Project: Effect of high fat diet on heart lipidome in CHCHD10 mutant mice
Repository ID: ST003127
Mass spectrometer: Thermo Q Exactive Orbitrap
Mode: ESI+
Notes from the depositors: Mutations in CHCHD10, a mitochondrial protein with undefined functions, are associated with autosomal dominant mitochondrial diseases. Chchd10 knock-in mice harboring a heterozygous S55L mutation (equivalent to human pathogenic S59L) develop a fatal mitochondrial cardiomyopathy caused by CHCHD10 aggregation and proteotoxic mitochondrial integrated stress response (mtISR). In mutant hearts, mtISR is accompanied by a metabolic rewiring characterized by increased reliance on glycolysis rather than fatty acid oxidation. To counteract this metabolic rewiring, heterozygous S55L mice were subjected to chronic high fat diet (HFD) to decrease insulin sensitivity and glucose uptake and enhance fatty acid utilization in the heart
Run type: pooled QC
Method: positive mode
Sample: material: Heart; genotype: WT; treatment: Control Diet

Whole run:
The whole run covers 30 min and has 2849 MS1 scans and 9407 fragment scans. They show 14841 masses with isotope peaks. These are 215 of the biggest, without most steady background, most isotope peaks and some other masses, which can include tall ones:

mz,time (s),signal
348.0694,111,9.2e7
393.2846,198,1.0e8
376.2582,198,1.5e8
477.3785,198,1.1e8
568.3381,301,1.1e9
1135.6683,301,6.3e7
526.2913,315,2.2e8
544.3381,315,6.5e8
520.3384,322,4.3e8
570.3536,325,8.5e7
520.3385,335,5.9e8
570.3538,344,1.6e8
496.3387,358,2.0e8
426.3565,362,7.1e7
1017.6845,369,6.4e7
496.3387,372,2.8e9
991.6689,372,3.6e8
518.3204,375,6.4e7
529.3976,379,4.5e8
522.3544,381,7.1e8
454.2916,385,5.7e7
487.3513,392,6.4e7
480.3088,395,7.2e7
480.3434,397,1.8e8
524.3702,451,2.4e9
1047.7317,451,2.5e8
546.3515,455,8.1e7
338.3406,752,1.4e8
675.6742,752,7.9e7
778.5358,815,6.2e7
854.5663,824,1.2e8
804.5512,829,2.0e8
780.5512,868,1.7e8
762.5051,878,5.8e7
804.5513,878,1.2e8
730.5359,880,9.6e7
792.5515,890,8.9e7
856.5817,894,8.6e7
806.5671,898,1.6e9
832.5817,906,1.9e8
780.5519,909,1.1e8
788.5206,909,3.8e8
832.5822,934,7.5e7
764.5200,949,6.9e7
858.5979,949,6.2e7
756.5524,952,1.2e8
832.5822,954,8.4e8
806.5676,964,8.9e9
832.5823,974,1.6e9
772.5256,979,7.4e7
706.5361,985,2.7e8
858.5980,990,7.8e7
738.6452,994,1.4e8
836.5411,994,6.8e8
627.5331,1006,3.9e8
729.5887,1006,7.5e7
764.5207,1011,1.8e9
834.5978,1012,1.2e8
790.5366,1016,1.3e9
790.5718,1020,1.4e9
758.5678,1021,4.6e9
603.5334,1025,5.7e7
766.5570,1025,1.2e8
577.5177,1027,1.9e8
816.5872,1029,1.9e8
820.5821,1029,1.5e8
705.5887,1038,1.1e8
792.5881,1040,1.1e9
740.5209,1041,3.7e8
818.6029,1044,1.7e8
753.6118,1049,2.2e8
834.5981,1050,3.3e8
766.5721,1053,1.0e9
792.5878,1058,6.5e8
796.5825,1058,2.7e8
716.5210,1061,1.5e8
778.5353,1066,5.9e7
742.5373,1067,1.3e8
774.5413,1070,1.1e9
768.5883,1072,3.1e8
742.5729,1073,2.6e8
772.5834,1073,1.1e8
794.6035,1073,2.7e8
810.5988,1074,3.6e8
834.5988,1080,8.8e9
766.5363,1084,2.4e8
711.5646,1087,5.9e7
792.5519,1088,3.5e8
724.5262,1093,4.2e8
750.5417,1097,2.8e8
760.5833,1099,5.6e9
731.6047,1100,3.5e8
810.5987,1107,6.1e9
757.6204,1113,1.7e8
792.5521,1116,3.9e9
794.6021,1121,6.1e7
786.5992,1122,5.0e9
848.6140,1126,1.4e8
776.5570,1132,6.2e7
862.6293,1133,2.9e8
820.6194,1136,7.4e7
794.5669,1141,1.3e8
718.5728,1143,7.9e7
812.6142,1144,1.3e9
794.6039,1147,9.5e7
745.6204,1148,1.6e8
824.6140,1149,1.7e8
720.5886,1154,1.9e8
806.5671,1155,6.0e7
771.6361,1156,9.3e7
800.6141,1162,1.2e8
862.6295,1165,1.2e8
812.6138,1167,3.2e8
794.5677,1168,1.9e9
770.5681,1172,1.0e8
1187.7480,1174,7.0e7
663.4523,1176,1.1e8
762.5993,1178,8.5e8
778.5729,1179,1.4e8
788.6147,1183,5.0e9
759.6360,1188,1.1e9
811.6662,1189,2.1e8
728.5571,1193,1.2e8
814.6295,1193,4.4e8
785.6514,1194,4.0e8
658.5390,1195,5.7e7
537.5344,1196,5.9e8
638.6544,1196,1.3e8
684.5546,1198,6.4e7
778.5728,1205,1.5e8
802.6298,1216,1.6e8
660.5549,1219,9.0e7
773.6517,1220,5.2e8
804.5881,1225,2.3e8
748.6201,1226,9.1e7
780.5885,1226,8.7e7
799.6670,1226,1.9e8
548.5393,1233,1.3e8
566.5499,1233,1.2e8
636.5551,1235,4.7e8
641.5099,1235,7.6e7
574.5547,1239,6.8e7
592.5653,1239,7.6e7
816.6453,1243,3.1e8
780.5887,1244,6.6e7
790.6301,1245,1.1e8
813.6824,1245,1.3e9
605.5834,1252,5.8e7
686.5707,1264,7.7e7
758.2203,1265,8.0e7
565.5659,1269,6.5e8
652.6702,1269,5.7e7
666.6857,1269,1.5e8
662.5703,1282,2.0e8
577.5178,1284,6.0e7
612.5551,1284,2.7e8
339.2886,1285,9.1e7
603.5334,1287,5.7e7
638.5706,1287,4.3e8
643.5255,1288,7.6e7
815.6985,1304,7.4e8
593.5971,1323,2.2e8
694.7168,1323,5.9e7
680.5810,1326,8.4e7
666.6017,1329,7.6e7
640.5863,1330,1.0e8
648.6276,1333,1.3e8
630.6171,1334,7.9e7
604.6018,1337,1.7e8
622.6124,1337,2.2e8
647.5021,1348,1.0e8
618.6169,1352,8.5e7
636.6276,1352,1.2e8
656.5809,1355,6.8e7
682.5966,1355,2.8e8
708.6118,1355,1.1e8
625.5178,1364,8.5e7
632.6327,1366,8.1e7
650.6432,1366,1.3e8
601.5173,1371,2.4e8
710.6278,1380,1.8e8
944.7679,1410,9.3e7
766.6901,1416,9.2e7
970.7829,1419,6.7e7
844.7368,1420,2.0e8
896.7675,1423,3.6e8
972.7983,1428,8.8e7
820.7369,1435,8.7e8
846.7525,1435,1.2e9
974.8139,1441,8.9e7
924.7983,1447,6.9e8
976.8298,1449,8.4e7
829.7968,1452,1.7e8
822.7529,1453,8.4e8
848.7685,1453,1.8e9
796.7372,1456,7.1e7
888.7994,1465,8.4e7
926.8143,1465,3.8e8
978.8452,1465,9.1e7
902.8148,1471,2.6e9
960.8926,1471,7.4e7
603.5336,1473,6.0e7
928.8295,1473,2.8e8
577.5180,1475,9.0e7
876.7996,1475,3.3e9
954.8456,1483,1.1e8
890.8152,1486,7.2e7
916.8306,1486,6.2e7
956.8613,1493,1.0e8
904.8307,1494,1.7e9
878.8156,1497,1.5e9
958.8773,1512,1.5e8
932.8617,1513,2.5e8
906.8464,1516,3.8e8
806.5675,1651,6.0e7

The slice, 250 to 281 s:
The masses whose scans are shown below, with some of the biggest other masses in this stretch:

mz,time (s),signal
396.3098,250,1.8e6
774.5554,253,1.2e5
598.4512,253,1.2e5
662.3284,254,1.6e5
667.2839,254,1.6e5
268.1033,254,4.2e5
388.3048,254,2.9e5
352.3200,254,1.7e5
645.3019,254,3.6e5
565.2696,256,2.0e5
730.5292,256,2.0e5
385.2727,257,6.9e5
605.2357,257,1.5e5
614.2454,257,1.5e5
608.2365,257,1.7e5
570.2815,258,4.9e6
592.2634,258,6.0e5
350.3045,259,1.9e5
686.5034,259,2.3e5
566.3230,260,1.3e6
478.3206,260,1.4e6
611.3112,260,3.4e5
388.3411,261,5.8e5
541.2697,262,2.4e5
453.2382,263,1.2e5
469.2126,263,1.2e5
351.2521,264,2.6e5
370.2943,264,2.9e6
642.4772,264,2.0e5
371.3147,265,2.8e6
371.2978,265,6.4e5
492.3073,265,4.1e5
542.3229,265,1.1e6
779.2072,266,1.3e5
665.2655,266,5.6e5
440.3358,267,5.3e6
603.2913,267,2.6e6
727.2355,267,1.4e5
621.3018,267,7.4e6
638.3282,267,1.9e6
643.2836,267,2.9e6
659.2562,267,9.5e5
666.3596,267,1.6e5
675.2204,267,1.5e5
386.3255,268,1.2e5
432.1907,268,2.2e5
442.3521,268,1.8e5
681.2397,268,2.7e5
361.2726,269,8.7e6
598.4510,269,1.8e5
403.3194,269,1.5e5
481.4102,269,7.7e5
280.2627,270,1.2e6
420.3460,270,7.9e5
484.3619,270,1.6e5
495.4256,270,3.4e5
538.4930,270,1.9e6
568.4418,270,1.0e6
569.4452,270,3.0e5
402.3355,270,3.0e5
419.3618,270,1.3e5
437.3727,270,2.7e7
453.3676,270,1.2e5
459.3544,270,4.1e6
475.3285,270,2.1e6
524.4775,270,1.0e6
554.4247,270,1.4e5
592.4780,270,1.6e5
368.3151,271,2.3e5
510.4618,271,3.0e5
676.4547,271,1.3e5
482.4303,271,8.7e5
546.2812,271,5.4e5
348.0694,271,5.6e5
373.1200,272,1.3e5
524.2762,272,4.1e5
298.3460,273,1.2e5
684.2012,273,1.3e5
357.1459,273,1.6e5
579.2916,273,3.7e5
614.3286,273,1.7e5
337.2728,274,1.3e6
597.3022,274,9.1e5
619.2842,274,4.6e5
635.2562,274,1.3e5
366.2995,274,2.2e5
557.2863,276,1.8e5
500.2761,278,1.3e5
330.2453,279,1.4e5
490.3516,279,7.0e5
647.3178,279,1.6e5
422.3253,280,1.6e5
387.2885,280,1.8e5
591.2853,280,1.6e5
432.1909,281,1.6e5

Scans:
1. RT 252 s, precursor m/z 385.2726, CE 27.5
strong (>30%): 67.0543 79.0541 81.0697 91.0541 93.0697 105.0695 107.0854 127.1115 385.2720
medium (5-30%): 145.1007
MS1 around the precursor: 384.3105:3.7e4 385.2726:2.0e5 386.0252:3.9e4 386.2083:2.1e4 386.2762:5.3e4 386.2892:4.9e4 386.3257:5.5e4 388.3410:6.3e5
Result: Composition C25H37O3+; not identified further.
Assigned peaks:
67.0543 C5H7+
79.0541 C6H7+
81.0697 C6H9+
91.0541 C7H7+
93.0697 C7H9+
105.0695 C8H9+
107.0854 C8H11+
127.1115 C8H15O+
145.1007 C11H13+
385.2720 C25H37O3+ (precursor)

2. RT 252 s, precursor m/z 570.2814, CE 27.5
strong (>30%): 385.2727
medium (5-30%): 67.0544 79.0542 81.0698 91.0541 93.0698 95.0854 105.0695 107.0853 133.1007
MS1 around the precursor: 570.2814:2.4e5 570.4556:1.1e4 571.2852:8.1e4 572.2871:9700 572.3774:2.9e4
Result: C28H44NO9P, [M+H]+: LPS 22:6 or an isomer (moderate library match). Compound class: lysophosphatidylserine.
Assigned peaks:
91.0541 C7H7+
93.0698 C7H9+
95.0854 C7H11+
105.0695 C8H9+
107.0853 C8H11+
133.1007 C10H13+
385.2727 C25H37O3+

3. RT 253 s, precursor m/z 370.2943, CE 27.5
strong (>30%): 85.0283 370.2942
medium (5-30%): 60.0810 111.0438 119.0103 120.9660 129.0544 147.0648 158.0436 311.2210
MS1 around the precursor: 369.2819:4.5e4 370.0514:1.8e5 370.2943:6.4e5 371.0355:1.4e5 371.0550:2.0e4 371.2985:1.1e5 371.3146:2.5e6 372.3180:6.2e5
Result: Fragments are those of a acylcarnitine. Mass fits CAR 14:1, C21H39NO4, as [M+H]+.
Assigned peaks:
60.0810 C3H10N+
85.0283 C4H5O2+
111.0438 C6H7O2+
129.0544 C6H9O3+
147.0648 C6H11O4+
158.0436 C6H8NO4+
311.2210 C18H31O4+
370.2942 C21H40NO4+ (precursor)

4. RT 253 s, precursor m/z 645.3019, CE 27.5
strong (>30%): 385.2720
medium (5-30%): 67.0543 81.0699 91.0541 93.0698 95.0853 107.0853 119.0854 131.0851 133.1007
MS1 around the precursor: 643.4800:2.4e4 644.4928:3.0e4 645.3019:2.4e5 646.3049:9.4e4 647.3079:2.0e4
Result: A weak lead: LPI 22:6, C31H49O12P, [M+H]+.
Assigned peaks:
67.0543 C5H7+
81.0699 C6H9+
91.0541 C7H7+
93.0698 C7H9+
95.0853 C7H11+
107.0853 C8H11+
119.0854 C9H11+
131.0851 C10H11+
133.1007 C10H13+

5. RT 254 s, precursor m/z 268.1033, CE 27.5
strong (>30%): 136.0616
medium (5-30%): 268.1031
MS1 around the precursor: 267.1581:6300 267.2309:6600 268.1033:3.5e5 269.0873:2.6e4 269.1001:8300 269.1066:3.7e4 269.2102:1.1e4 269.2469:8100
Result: [M+H]+ of C10H13N5O4: Adenosine, Nc1ncnc2c1ncn2C1OC(CO)C(O)C1O. Class: Purine nucleosides.
Assigned peaks:
136.0616 C5H6N5+ protonated adenine
268.1031 C10H14N5O4+ (precursor)
Ranked candidates for C10H13N5O4 [M+H]+:
Adenosine, Nc1ncnc2c1ncn2C1OC(CO)C(O)C1O 0.90
something else 0.10

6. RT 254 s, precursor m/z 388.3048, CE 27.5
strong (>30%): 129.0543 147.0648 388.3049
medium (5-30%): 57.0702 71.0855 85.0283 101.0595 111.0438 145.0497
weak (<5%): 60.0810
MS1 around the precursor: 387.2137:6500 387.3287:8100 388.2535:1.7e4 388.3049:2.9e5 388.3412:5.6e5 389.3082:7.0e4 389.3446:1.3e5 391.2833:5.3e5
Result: Composition C21H42NO5+; not identified further.
Assigned peaks:
57.0702 C4H9+
71.0855 C5H11+
85.0283 C4H5O2+
101.0595 C5H9O2+
111.0438 C6H7O2+
129.0543 C6H9O3+
145.0497 C6H9O4+
147.0648 C6H11O4+
388.3049 C21H42NO5+ (precursor)

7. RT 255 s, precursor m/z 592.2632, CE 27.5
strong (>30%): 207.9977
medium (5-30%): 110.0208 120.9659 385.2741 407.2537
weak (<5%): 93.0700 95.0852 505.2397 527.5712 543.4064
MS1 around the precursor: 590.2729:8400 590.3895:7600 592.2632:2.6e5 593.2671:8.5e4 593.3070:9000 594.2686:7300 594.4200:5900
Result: Elutes with scan 2, and together they fit one molecule, C28H44NO9P, as [M+H]+ there and [M+Na]+ here. Likely the lipid LPS 22:6 (C28H44NO9P, [M+Na]+).
Assigned peaks:
110.0208 C3H5NNaO2+
207.9977 C3H8NNaO6P+
385.2741 C25H37O3+

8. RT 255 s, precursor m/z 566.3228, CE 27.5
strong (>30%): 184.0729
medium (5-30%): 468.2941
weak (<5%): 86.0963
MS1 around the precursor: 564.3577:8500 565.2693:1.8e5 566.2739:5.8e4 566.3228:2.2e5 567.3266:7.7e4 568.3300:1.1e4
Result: Formula only (level 4): C30H48NO7P, [M+H]+.

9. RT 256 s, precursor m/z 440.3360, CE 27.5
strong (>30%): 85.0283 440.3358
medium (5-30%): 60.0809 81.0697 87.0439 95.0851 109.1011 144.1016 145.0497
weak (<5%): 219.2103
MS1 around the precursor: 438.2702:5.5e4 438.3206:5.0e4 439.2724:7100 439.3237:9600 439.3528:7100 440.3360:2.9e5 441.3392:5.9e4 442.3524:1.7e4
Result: CAR 18:2;O, C25H45NO5, [M+H]+; acylcarnitine by its class-specific fragments.
Assigned peaks:
60.0809 C3H10N+
81.0697 C6H9+
85.0283 C4H5O2+
87.0439 C4H7O2+
95.0851 C7H11+
109.1011 C8H13+
144.1016 C7H14NO2+
145.0497 C6H9O4+
440.3358 C25H46NO5+ (precursor)

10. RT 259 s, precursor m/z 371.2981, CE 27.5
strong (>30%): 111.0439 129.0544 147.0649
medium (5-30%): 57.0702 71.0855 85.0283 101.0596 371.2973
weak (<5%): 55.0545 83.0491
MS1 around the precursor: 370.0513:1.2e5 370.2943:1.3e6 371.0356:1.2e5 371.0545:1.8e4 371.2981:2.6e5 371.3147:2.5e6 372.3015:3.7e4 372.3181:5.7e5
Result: A weak lead: CAR 14:1, C21H40NO4, [M]+. The selected precursor is its M+1 isotope peak. The spectrum may be mixed.

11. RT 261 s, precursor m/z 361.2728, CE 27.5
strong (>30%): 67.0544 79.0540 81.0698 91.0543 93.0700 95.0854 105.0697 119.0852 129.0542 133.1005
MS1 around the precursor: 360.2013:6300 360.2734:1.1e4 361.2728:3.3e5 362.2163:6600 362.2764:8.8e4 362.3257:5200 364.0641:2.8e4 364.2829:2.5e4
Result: Composition C23H37O3+; not identified further.
Assigned peaks:
67.0544 C5H7+
79.0540 C6H7+
81.0698 C6H9+
91.0543 C7H7+
93.0700 C7H9+
95.0854 C7H11+
105.0697 C8H9+
119.0852 C9H11+
129.0542 C6H9O3+
133.1005 C10H13+

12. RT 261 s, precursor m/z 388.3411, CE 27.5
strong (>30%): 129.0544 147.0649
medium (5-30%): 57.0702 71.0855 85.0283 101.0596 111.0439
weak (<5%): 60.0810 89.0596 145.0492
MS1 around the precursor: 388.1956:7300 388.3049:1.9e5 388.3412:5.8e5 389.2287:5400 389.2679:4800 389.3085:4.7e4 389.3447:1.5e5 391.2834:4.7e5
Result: Composition C22H46NO4+; not identified further. Class: Fatty Acyls.
Assigned peaks:
57.0702 C4H9+
71.0855 C5H11+
85.0283 C4H5O2+
101.0596 C5H9O2+
111.0439 C6H7O2+
129.0544 C6H9O3+
145.0492 C6H9O4+
147.0649 C6H11O4+

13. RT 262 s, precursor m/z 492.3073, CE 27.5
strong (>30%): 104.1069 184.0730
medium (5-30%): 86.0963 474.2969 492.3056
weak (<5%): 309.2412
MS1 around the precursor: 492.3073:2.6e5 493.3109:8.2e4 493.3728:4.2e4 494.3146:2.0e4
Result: [M+H]+ of LPC 16:2, C24H46NO7P (rule-based lipid annotation).
Assigned peaks:
86.0963 C5H12N+
104.1069 C5H14NO+
474.2969 C24H45NO6P+
492.3056 C24H47NO7P+ (precursor)

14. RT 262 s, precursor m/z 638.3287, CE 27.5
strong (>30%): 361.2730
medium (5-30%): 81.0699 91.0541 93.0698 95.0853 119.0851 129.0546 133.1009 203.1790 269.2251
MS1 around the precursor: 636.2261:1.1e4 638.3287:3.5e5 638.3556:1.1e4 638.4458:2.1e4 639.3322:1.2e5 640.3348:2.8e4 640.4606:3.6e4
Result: Likely the lipid LPI 20:4 (C29H49O12P, [M+NH4]+).
Assigned peaks:
81.0699 C6H9+
91.0541 C7H7+
93.0698 C7H9+
95.0853 C7H11+
119.0851 C9H11+
129.0546 C6H9O3+
133.1009 C10H13+
203.1790 C15H23+
269.2251 C20H29+
361.2730 C23H37O3+

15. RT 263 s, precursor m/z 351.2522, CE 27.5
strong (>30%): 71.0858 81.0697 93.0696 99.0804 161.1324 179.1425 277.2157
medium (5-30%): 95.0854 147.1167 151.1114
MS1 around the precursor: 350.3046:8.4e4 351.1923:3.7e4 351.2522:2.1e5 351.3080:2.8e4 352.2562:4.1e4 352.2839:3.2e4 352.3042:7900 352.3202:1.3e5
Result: Composition C21H35O4+; not identified further.
Assigned peaks:
71.0858 C5H11+
81.0697 C6H9+
93.0696 C7H9+
95.0854 C7H11+
99.0804 C6H11O+
147.1167 C11H15+
151.1114 C10H15O+
161.1324 C12H17+
179.1425 C12H19O+
277.2157 C18H29O2+

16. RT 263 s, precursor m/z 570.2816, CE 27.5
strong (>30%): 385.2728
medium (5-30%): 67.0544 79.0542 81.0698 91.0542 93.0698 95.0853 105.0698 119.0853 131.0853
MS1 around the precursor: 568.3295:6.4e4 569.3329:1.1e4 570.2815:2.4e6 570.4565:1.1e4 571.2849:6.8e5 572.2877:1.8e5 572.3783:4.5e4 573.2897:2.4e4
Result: Elutes with scan 7, and the two masses fit one molecule, C28H44NO9P, as [M+Na]+ there and [M+H]+ here. [M+H]+ of C28H44NO9P. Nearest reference: LPS 22:6; the fit is partial. Belongs to lysophosphatidylserine.
Assigned peaks:
91.0542 C7H7+
93.0698 C7H9+
95.0853 C7H11+
105.0698 C8H9+
119.0853 C9H11+
131.0853 C10H11+
385.2728 C25H37O3+

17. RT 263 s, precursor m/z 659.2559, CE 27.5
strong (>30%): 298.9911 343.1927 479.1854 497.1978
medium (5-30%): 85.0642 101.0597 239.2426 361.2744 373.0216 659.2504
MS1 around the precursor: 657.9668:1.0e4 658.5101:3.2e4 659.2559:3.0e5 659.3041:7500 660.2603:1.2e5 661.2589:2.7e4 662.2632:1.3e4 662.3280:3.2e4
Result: Elutes with scan 14, and together they fit one molecule, C29H49O12P, as [M+NH4]+ there and [M+K]+ here. That would make the ion C29H49KO12P+.

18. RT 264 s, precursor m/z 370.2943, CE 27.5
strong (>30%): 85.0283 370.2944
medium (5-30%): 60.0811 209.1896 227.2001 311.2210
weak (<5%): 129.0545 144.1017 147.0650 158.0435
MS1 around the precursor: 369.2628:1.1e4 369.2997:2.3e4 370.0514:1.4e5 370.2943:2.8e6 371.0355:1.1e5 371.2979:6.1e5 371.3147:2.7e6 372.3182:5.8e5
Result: [M+H]+ of CAR 14:1, C21H39NO4 (rule-based lipid annotation). The chain is known only by its carbons and double bonds.
Assigned peaks:
60.0811 C3H10N+
85.0283 C4H5O2+
209.1896 C14H25O+
227.2001 C14H27O2+
311.2210 C18H31O4+
370.2944 C21H40NO4+ (precursor)

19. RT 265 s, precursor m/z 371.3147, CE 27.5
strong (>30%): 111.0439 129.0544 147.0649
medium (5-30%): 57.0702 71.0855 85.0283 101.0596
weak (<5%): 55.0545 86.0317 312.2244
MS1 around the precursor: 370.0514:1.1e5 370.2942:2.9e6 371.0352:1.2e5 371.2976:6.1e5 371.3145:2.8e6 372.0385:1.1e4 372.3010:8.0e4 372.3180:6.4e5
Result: Level 2: Di(2-ethylhexyl) adipate | C22H42O4 | [M+H]+ | CCCCC(CC)COC(=O)CCCCC(=O)OCC(CC)CCCC. Compound class: Lipids and lipid-like molecules > Fatty Acyls.
Assigned peaks:
55.0545 C4H7+
57.0702 C4H9+ (*CCCC)
71.0855 C5H11+
101.0596 C5H9O2+
111.0439 C6H7O2+
129.0544 C6H9O3+
147.0649 C6H11O4+

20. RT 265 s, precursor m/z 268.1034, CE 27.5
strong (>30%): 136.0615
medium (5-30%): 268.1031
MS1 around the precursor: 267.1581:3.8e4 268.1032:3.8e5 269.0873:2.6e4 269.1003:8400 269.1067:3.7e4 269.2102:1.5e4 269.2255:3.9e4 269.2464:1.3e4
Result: [M+H]+ of C10H13N5O4: Adenosine, Nc1ncnc2c1ncn2C1OC(CO)C(O)C1O. Class: Purine nucleosides.
Assigned peaks:
136.0615 C5H6N5+ protonated adenine
268.1031 C10H14N5O4+ (precursor)
Ranked candidates for C10H13N5O4 [M+H]+:
Adenosine, Nc1ncnc2c1ncn2C1OC(CO)C(O)C1O 0.90
something else 0.10

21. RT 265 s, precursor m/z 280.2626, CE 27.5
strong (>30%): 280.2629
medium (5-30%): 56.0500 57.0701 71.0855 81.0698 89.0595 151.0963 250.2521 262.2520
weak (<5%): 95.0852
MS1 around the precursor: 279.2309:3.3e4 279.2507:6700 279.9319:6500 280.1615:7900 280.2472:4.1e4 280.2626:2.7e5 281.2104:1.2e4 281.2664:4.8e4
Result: Composition C18H34NO+; not identified further.

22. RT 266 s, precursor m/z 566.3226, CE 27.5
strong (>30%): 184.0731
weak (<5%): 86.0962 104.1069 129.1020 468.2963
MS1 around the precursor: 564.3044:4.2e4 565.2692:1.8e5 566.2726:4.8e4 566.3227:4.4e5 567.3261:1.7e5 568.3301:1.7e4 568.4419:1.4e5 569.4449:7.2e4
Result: Ion formula probably C30H49NO7P+.

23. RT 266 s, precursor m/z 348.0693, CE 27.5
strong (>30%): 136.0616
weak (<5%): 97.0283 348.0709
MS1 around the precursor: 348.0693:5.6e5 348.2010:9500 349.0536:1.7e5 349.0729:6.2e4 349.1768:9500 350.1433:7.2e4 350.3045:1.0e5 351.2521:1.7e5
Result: Tentatively adenosine 5'-monophosphate, Nc1ncnc2c1ncn2C1OC(COP(=O)(O)O)C(O)C1O or a related isomer (C10H14N5O7P, [M+H]+).
Assigned peaks:
136.0616 C5H6N5+
348.0709 C10H15N5O7P+ (precursor)
Ranked candidates for C10H14N5O7P [M+H]+:
adenosine 5'-monophosphate, Nc1ncnc2c1ncn2C1OC(COP(=O)(O)O)C(O)C1O 0.47
2'-Adenylic acid, Nc1ncnc2c1ncn2C1OC(CO)C(O)C1OP(=O)(O)O 0.07
3'-AMP, Nc1ncnc2c1ncn2C1OC(CO)C(OP(=O)(O)O)C1O 0.04
Alpha-adenosine monophosphate, Nc1ncnc2ncn(C3OC(COP(=O)(O)O)C(O)C3O)c12 0.03
something else 0.39

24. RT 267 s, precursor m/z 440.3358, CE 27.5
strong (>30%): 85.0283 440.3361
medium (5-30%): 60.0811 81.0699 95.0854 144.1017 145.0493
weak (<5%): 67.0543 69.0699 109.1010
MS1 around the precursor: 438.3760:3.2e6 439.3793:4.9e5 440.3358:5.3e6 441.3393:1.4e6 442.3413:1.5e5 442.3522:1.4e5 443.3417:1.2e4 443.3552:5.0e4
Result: Level 3: CAR 18:2;O | C25H45NO5 | [M+H]+.
Assigned peaks:
60.0811 C3H10N+
69.0699 C5H9+
81.0699 C6H9+
85.0283 C4H5O2+
95.0854 C7H11+
109.1010 C8H13+
144.1017 C7H14NO2+
145.0493 C6H9O4+
440.3361 C25H46NO5+ (precursor)

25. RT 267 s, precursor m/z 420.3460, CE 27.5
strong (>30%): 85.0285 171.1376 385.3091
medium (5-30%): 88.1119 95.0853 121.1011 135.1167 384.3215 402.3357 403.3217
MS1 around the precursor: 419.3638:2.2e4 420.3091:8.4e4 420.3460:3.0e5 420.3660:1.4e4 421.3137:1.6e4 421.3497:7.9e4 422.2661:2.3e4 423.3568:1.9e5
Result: Ion formula probably C26H46NO3+.
Assigned peaks:
85.0285 C4H5O2+
88.1119 C5H14N+
95.0853 C7H11+
121.1011 C9H13+
135.1167 C10H15+
171.1376 C10H19O2+
385.3091 C26H41O2+
402.3357 C26H44NO2+

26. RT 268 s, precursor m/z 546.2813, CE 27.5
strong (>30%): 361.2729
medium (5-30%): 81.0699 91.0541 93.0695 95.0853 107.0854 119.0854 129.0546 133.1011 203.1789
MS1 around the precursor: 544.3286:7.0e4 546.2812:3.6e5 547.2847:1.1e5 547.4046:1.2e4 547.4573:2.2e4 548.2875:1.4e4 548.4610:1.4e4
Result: Composition C26H45NO9P+; not identified further. Class: Glycerophospholipids.
Assigned peaks:
81.0699 C6H9+
91.0541 C7H7+
93.0695 C7H9+
95.0853 C7H11+
107.0854 C8H11+
119.0854 C9H11+
129.0546 C6H9O3+
133.1011 C10H13+
203.1789 C15H23+
361.2729 C23H37O3+

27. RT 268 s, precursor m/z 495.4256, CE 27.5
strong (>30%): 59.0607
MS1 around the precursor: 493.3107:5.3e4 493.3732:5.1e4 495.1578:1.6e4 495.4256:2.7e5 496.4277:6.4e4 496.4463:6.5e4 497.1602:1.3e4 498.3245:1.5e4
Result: Small ions: 59.0607 C2H7N2+. Candidate ion formulas, none certain: C28H55N4O3+, score 0.61. If right, neutral C28H54N4O3, [M+H]+. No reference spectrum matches.

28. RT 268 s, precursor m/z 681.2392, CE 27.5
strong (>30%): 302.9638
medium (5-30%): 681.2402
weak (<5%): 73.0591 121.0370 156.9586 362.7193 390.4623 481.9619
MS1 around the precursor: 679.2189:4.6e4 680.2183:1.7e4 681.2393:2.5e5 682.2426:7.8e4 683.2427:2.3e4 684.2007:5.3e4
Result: Composition C29H48KNaO12P+; not identified further. Another ion of the same compound would help confirm this.

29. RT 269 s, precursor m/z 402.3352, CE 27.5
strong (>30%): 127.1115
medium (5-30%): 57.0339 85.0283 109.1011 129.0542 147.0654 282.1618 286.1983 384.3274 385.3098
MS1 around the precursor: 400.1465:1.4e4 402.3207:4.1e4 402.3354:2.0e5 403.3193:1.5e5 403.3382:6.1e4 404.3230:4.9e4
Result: Comes out with scan 25, and together they fit one molecule, C26H45NO3, as [M+H]+ there and [M+H-H2O]+ here. So this ion is probably C26H44NO2+.
Assigned peaks:
57.0339 C3H5O+
85.0283 C4H5O2+
109.1011 C8H13+
127.1115 C8H15O+
385.3098 C26H41O2+

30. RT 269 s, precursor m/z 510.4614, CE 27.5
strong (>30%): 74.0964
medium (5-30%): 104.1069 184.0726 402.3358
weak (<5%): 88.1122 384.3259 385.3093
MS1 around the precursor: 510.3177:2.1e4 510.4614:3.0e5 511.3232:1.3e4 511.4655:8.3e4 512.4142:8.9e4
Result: Small ions: 104.1069 C5H14NO+, 74.0964 C4H12N+. Candidate ion formulas, none certain: C30H60N3O3+, score 0.37. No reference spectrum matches.

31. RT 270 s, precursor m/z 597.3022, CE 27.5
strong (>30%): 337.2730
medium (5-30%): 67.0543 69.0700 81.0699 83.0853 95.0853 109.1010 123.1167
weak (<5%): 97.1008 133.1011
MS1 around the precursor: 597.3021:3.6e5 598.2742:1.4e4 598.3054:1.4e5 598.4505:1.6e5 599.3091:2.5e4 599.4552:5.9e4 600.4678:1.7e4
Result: A weak lead: LPI 18:2, C27H49O12P, [M+H]+.
Assigned peaks:
67.0543 C5H7+
69.0700 C5H9+
81.0699 C6H9+
83.0853 C6H11+
95.0853 C7H11+
109.1010 C8H13+
123.1167 C9H15+
337.2730 C21H37O3+

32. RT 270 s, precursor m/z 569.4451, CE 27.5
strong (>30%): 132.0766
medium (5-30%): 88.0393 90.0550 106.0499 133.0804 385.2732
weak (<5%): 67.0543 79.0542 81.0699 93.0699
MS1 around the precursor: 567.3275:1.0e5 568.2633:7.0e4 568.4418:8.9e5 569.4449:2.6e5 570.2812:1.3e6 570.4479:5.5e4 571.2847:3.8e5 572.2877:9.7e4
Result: Small ions: 106.0499 C3H8NO3+, 90.0550 C3H8NO2+, 88.0393 C3H6NO2+. No confident formula. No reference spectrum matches.

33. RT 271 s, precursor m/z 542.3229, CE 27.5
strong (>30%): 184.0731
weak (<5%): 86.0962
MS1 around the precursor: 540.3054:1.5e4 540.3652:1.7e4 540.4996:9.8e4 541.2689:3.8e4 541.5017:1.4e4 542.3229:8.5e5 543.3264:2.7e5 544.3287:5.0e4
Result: Composition C28H49NO7P+; not identified further. Class: Glycerophospholipids.

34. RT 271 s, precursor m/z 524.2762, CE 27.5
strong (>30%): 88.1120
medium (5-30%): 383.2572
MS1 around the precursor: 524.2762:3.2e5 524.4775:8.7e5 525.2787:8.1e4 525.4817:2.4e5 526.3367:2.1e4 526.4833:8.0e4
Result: Candidate ion formulas, none certain: C27H43NO7P+, score 0.86. If right, neutral C27H42NO7P, [M+H]+. Under C27H43NO7P+: peaks explained: 383.2572 C25H35O3+, 88.1120 C5H14N+. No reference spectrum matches. The spectrum may be mixed.

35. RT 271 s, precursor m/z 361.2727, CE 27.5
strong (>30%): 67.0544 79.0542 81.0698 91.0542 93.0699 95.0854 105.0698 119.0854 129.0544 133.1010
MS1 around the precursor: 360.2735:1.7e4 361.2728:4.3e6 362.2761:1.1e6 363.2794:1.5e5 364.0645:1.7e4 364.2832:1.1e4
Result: Composition C23H37O3+; not identified further.
Assigned peaks:
67.0544 C5H7+
79.0542 C6H7+
81.0698 C6H9+
91.0542 C7H7+
93.0699 C7H9+
95.0854 C7H11+
105.0698 C8H9+
119.0854 C9H11+
129.0544 C6H9O3+
133.1010 C10H13+

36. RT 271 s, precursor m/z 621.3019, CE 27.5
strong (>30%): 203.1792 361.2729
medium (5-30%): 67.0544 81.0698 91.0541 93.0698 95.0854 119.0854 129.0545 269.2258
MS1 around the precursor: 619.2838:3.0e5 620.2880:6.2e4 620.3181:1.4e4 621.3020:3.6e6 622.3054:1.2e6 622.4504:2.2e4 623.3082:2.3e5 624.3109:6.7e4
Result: Appears at about the same time as scan 14, and the two masses fit one molecule, C29H49O12P, as [M+NH4]+ there and [M+H]+ here. A weak lead: LPI 20:4, C29H49O12P, [M+H]+.
Assigned peaks:
67.0544 C5H7+
81.0698 C6H9+
91.0541 C7H7+
93.0698 C7H9+
95.0854 C7H11+
119.0854 C9H11+
129.0545 C6H9O3+
203.1792 C15H23+
269.2258 C20H29+
361.2729 C23H37O3+

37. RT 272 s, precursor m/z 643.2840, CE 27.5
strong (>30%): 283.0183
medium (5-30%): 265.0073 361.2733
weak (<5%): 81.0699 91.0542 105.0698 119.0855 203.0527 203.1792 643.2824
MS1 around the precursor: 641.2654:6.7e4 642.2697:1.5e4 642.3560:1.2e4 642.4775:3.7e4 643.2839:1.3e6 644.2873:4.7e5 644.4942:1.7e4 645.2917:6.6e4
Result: Appears at about the same time as scan 14, and the two masses fit one molecule, C29H49O12P, as [M+NH4]+ there and [M+Na]+ here. Likely the lipid LPI 20:4 (C29H49O12P, [M+Na]+).
Assigned peaks:
265.0073 C6H11NaO8P+
283.0183 C6H13NaO9P+
361.2733 C23H37O3+
643.2824 C29H49NaO12P+ (precursor)

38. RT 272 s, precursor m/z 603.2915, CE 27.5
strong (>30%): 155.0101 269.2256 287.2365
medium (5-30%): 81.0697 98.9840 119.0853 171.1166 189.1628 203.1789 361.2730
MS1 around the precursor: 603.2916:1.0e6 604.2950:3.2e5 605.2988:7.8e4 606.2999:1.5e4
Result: Ion formula probably C29H48O11P+.
Assigned peaks:
81.0697 C6H9+
98.9840 H4O4P+
119.0853 C9H11+
155.0101 C3H8O5P+
171.1166 C13H15+
189.1628 C14H21+
203.1789 C15H23+
269.2256 C20H29+
287.2365 C20H31O+
361.2730 C23H37O3+

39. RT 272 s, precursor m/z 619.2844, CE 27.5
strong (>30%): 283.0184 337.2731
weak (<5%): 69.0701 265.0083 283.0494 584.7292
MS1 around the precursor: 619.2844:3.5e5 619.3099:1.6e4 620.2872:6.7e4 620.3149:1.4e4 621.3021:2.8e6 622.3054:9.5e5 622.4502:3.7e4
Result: Appears at about the same time as scan 31, and together they fit one molecule, C27H49O12P, as [M+H]+ there and [M+Na]+ here. Likely the lipid LPI 18:2 (C27H49O12P, [M+Na]+). A better scan would help confirm this.
Assigned peaks:
283.0184 C6H13NaO9P+
337.2731 C21H37O3+

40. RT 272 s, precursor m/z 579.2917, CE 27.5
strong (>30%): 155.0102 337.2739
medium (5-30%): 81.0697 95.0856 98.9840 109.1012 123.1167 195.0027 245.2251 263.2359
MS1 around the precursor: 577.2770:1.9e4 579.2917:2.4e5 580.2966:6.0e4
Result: Ion formula probably C27H48O11P+. Class: Glycerophospholipids.
Assigned peaks:
81.0697 C6H9+
95.0856 C7H11+
98.9840 H4O4P+
109.1012 C8H13+
123.1167 C9H15+
155.0102 C3H8O5P+
245.2251 C18H29+
263.2359 C18H31O+
337.2739 C21H37O3+

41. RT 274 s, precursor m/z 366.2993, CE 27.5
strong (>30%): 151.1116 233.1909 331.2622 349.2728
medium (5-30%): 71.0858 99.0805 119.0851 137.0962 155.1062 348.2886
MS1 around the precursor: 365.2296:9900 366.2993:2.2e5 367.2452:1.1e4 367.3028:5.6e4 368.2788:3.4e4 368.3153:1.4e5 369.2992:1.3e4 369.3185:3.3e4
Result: Composition C22H40NO3+; not identified further.
Assigned peaks:
71.0858 C5H11+
99.0805 C6H11O+
119.0851 C9H11+
137.0962 C9H13O+
151.1116 C10H15O+
155.1062 C9H15O2+
331.2622 C22H35O2+
348.2886 C22H38NO2+
349.2728 C22H37O3+

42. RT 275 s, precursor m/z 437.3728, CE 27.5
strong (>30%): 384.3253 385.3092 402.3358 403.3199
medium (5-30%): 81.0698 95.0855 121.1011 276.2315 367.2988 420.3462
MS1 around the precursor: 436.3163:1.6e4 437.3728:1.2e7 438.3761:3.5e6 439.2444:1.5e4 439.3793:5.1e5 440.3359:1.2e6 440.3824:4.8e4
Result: Elutes with scan 25, and together they fit one molecule, C26H45NO3, as [M+H]+ there and [M+NH4]+ here. From this scan alone: Mass differences fit NH3 to 420.3462, H2O + NH3 to 402.3358. Candidate ion formulas, none certain: C26H49N2O3+, score 0.94. If right, neutral C26H48N2O3, [M+H]+. Under C26H49N2O3+: assigned ions: 420.3462 C26H46NO3+, 402.3358 C26H44NO2+, 384.3253 C26H42NO+, 276.2315 C18H30NO+, 121.1011 C9H13+, 95.0855 C7H11+, 81.0698 C6H9+. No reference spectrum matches.

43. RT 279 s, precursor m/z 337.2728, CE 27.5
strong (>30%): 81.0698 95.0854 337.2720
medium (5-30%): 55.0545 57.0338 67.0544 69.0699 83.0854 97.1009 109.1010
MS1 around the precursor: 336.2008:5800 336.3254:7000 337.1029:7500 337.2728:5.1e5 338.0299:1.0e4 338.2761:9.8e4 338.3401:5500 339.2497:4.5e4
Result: Likely the lipid MG 18:2 (C21H38O4, [M+H-H2O]+).
Assigned peaks:
55.0545 C4H7+
57.0338 C3H5O+
67.0544 C5H7+
69.0699 C5H9+
81.0698 C6H9+
83.0854 C6H11+
95.0854 C7H11+
97.1009 C7H13+
109.1010 C8H13+
337.2720 C21H37O3+ (precursor)

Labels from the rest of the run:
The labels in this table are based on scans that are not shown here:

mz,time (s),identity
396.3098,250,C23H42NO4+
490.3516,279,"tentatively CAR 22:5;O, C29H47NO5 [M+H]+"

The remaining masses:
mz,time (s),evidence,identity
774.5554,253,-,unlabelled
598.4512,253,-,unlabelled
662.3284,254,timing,probably [M+NH4]+ of the molecule that gives 645.3019 (tentatively LPI 22:6)
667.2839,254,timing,probably [M+Na]+ of the molecule that gives 645.3019 (tentatively LPI 22:6)
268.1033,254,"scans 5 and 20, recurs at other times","Adenosine, C10H13N5O4 [M+H]+ (perhaps background, or a peak's tail)"
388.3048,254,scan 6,C21H42NO5+
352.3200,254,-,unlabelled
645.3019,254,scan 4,"tentatively LPI 22:6, C31H49O12P [M+H]+"
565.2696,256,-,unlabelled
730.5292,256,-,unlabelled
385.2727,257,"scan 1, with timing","C25H37O3+, probably an in-source fragment of the molecule that gives 592.2634 (likely LPS 22:6)"
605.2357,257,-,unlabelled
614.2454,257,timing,probably [M+2Na-H]+ of the molecule that gives 592.2634 (likely LPS 22:6)
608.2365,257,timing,probably [M+K]+ of the molecule that gives 592.2634 (likely LPS 22:6)
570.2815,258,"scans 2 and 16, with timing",probably [M+H]+ of the molecule that gives 592.2634 (likely LPS 22:6)
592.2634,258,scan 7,"likely LPS 22:6, C28H44NO9P [M+Na]+"
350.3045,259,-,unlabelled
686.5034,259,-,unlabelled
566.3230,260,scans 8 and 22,probably C30H48NO7P [M+H]+
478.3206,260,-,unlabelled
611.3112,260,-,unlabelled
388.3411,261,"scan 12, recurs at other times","C22H46NO4+ (perhaps background, or a peak's tail)"
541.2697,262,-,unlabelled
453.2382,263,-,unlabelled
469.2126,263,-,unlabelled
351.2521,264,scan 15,C21H35O4+
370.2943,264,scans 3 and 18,"CAR 14:1, C21H39NO4 [M+H]+"
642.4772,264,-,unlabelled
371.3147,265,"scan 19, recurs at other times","putatively Di(2-ethylhexyl) adipate, C22H42O4 [M+H]+, usually a lab contaminant (perhaps background, or a peak's tail)"
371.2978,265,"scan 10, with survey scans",probably an isotope peak of 370.2943
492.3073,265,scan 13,"LPC 16:2, C24H46NO7P [M+H]+"
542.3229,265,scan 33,C28H49NO7P+
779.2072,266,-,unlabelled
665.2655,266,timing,probably [M+2Na-H]+ of the molecule that gives 643.2836 (likely LPI 20:4)
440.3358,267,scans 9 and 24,"CAR 18:2;O, C25H45NO5 [M+H]+"
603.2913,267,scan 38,tentatively C29H48O11P+
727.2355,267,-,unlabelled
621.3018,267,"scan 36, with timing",probably [M+H]+ of the molecule that gives 643.2836 (likely LPI 20:4)
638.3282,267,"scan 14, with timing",probably [M+NH4]+ of the molecule that gives 643.2836 (likely LPI 20:4)
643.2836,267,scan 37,"likely LPI 20:4, C29H49O12P [M+Na]+"
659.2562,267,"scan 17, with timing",probably [M+K]+ of the molecule that gives 643.2836 (likely LPI 20:4)
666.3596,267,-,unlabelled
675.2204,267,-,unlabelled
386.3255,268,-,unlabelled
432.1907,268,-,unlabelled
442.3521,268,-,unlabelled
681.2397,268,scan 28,probably C29H48KNaO12P+
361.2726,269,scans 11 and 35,C23H37O3+
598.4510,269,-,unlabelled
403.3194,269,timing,probably [M+H-NH3]+ of the molecule that gives 420.3460 (tentatively C26H45NO3)
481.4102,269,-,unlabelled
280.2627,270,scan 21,probably C18H34NO+
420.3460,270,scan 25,"tentatively C26H46NO3+, which with 437.3727, 402.3355 and 403.3194 fits [M+H]+ of C26H45NO3"
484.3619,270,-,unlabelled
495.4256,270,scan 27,unlabelled
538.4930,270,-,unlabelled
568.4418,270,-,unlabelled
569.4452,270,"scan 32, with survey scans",probably an isotope peak of 568.4418
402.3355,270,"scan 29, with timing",probably [M+H-H2O]+ of the molecule that gives 420.3460 (tentatively C26H45NO3)
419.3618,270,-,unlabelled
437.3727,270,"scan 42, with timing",probably [M+NH4]+ of the molecule that gives 420.3460 (tentatively C26H45NO3)
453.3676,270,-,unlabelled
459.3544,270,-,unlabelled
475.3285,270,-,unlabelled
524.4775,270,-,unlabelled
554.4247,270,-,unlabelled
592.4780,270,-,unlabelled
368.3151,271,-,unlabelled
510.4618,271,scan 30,unlabelled
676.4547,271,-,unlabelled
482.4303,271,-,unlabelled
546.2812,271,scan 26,C26H45NO9P+
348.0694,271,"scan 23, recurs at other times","tentatively adenosine 5'-monophosphate or an isomer, C10H14N5O7P [M+H]+ (perhaps background, or a peak's tail)"
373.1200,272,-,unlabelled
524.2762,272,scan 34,unlabelled
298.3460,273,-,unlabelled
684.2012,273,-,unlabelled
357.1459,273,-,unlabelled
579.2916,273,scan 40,tentatively C27H48O11P+
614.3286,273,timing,probably [M+NH4]+ of the molecule that gives 619.2842 (likely LPI 18:2)
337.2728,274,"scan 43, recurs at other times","likely MG 18:2, C21H38O4 [M+H-H2O]+ (perhaps background, or a peak's tail)"
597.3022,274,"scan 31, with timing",probably [M+H]+ of the molecule that gives 619.2842 (likely LPI 18:2)
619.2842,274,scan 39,"likely LPI 18:2, C27H49O12P [M+Na]+"
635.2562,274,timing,probably [M+K]+ of the molecule that gives 619.2842 (likely LPI 18:2)
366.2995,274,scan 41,C22H40NO3+
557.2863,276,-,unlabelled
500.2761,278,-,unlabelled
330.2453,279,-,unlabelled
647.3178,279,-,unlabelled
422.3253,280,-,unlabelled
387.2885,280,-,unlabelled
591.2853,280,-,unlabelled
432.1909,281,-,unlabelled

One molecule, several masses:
- At 254 s, 3 masses probably come from one molecule, tentatively LPI 22:6 (C31H49O12P): 645.3019 [M+H]+, 667.2839 [M+Na]+ and 662.3284 [M+NH4]+.
- At 258 s, 5 masses probably come from one molecule, likely LPS 22:6 (C28H44NO9P): 592.2634 [M+Na]+, 570.2815 [M+H]+, 608.2365 [M+K]+, 614.2454 [M+2Na-H]+ and 385.2727 fragment.
- At 267 s, 5 masses probably come from one molecule, likely LPI 20:4 (C29H49O12P): 643.2836 [M+Na]+, 621.3018 [M+H]+, 638.3282 [M+NH4]+, 659.2562 [M+K]+ and 665.2655 [M+2Na-H]+.
- At 270 s, 4 masses probably come from one molecule, C26H45NO3: 420.3460 [M+H]+, 437.3727 [M+NH4]+, 402.3355 [M+H-H2O]+ and 403.3194 [M+H-NH3]+.
- At 274 s, 4 masses probably come from one molecule, likely LPI 18:2 (C27H49O12P): 619.2842 [M+Na]+, 597.3022 [M+H]+, 614.3286 [M+NH4]+ and 635.2562 [M+K]+.